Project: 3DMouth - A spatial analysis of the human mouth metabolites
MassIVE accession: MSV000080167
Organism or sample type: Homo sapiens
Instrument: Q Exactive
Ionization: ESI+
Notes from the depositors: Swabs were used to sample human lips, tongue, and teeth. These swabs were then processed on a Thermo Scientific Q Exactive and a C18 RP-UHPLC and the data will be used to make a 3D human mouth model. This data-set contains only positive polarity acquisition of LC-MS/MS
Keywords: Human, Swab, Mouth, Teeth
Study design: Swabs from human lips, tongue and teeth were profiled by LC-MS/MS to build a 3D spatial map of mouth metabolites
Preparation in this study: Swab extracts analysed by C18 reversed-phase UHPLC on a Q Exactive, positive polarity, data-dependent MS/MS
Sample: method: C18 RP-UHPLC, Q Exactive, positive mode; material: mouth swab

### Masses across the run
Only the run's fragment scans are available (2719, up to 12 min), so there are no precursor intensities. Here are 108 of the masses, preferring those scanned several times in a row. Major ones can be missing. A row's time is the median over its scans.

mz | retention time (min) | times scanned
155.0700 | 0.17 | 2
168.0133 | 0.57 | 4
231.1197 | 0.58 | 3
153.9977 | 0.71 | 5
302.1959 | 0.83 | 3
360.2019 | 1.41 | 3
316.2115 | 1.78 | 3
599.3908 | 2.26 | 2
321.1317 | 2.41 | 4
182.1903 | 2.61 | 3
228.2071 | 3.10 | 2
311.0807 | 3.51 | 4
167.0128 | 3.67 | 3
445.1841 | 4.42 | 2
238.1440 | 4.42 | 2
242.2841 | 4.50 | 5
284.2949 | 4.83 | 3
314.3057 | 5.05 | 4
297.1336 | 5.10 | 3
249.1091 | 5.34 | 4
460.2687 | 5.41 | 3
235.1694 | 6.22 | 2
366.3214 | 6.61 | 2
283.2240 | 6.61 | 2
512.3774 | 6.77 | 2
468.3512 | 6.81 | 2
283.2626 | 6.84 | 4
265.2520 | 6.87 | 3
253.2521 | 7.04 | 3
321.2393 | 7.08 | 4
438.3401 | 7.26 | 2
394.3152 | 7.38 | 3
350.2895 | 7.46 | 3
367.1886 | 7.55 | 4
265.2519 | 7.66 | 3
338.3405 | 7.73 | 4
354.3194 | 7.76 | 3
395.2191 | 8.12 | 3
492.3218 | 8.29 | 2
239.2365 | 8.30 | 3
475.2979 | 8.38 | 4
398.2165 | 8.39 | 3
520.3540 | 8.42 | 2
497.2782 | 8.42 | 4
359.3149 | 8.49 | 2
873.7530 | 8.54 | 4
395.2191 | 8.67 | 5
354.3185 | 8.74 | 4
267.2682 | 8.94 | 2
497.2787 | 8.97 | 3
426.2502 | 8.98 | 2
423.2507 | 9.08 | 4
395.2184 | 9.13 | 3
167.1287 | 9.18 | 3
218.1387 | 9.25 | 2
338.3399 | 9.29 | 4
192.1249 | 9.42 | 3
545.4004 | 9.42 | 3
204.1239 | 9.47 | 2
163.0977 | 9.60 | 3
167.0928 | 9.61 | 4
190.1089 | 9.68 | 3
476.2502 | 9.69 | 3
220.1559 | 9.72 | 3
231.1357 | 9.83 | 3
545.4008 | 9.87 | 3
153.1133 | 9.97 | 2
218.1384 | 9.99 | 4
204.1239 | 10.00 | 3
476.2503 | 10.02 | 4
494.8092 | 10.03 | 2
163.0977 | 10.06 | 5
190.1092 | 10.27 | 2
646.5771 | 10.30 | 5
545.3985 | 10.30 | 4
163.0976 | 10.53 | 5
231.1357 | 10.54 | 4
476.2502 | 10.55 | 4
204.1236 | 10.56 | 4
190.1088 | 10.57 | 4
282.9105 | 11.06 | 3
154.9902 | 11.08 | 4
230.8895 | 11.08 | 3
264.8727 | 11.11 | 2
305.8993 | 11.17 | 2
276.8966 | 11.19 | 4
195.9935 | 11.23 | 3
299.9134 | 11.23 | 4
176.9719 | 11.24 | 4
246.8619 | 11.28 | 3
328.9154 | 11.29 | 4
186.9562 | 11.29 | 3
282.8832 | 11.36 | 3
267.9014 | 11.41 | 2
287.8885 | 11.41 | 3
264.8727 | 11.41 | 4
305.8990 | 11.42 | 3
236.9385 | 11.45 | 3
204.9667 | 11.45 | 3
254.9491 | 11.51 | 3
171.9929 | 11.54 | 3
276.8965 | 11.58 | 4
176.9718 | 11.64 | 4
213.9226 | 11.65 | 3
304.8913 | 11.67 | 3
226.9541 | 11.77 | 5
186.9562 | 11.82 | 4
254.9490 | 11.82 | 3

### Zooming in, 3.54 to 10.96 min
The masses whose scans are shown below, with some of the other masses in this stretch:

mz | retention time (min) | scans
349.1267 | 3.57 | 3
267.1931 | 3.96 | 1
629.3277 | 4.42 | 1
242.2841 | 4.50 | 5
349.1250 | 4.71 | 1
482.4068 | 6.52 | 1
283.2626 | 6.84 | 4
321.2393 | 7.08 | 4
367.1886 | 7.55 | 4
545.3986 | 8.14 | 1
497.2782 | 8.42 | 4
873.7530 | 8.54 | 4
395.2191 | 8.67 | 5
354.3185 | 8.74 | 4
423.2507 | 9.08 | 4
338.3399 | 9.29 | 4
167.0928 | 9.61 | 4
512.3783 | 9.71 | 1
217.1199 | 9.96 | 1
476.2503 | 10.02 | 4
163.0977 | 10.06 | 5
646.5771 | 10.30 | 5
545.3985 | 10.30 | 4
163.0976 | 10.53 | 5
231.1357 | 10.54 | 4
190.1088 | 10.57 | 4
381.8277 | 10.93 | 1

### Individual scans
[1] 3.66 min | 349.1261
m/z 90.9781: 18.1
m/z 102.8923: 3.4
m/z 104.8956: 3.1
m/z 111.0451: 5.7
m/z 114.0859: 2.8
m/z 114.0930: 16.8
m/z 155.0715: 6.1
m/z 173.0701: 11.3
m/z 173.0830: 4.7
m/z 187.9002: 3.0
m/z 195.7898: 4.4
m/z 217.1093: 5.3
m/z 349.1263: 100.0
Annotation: Fragments with one fitting formula: 111.0451 C6H7O2+. Formula: undetermined. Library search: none.

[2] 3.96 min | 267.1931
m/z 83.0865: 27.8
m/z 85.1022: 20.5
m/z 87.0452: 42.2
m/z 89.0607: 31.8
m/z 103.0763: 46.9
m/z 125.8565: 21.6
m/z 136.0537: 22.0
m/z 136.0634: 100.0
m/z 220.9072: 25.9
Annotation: Fragments with one fitting formula: 103.0763 C5H11O2+, 89.0607 C4H9O2+, 87.0452 C4H7O2+, 85.1022 C6H13+, 83.0865 C6H11+. Formula: undetermined. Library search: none.

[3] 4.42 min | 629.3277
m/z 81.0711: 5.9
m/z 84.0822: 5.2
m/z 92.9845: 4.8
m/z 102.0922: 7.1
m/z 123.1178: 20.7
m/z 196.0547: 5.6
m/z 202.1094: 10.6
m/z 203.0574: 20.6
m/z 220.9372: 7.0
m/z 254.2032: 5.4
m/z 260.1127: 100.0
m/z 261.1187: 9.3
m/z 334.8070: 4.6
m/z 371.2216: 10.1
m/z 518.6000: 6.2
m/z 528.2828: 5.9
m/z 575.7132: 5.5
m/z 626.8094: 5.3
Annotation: Best ion formula, uncertain: C30H49N2O12+. Estimated probability 0.70.

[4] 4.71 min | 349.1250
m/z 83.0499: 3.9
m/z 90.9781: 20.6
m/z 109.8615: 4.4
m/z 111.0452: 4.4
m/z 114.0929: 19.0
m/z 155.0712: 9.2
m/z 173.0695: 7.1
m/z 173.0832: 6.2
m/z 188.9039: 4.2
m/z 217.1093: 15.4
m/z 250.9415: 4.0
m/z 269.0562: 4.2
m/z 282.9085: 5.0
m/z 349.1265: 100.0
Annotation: Fragments with one fitting formula: 111.0452 C6H7O2+, 83.0499 C5H7O+. Formula: undetermined. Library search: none.

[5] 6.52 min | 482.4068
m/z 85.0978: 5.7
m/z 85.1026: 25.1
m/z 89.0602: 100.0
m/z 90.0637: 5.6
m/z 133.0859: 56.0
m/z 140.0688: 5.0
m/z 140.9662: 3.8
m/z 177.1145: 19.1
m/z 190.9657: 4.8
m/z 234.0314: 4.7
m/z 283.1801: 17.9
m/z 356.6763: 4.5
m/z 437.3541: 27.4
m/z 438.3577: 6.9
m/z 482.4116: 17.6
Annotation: Likely formula C25H52O7 ([M+NH4]+, ion C25H56NO7+). Estimated probability 0.87. Class: Organooxygen compounds. A better scan would help confirm this.
Ranked candidates for C25H52O7 [M+NH4]+: 0.25 CCCCCCCCCCCCCOCCOCCOCCOCCOCCOCCO; 0.05 CCCCCCCCCCCC(C)OCCOCCOCCOCCOCCOCCO (in silico); 0.70 something else

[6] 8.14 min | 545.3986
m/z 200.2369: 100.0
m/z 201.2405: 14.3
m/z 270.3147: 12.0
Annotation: Best ion formula, uncertain: C32H53N2O5+. A better scan would help confirm this.

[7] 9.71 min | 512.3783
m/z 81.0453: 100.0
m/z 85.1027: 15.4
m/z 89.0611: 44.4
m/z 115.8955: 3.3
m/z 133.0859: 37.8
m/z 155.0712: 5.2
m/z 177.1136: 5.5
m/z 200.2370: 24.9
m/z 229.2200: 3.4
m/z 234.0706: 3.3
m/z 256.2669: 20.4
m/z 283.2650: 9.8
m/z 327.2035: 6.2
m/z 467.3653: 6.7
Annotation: Fragments with one fitting formula: 81.0453 C4H5N2+. Formula: undetermined. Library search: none.

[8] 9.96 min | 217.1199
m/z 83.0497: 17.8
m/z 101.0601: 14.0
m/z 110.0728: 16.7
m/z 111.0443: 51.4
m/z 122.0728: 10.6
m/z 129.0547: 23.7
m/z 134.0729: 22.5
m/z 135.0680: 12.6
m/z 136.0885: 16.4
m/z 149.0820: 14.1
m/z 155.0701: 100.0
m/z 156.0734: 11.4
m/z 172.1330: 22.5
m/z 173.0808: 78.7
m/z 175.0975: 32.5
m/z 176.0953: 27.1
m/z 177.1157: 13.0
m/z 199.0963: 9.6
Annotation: Best ion formula, uncertain: C10H13N6+. This spectrum alone may not be enough to confirm it. Much of the strong signal is not assigned to this ion.

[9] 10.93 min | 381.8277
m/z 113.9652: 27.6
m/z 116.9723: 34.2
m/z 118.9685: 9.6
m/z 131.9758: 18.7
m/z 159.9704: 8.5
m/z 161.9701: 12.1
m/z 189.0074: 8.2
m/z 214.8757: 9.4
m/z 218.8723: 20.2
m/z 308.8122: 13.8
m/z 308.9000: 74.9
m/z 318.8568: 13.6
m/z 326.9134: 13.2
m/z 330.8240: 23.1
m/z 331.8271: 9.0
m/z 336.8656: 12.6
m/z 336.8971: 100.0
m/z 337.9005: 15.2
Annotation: Reads as inorganic or metal-containing ion. Estimated probability 0.80.

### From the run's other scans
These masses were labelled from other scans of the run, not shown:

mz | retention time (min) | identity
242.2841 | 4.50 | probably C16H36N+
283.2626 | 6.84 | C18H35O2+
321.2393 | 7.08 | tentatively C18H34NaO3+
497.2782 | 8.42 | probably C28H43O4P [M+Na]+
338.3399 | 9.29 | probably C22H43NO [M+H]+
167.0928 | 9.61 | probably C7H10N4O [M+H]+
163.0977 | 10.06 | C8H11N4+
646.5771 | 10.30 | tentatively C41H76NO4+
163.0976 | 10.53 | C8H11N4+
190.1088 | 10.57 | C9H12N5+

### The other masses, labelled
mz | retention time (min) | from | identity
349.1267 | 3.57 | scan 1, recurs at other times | unlabelled (perhaps background, or a peak's tail)
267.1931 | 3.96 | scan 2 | unlabelled
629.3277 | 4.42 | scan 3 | tentatively C30H49N2O12+
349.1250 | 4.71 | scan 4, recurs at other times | unlabelled (perhaps background, or a peak's tail)
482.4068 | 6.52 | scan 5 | probably C25H52O7 [M+NH4]+
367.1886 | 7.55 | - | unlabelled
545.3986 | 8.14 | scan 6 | tentatively C32H53N2O5+
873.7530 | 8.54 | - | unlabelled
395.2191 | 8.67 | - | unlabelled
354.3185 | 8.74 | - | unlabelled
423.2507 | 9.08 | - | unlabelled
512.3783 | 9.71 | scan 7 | unlabelled
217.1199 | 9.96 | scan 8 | tentatively C10H13N6+ (the spectrum may be mixed)
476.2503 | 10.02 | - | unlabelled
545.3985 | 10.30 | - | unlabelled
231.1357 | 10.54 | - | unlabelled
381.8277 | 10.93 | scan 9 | probably an inorganic or metal-containing ion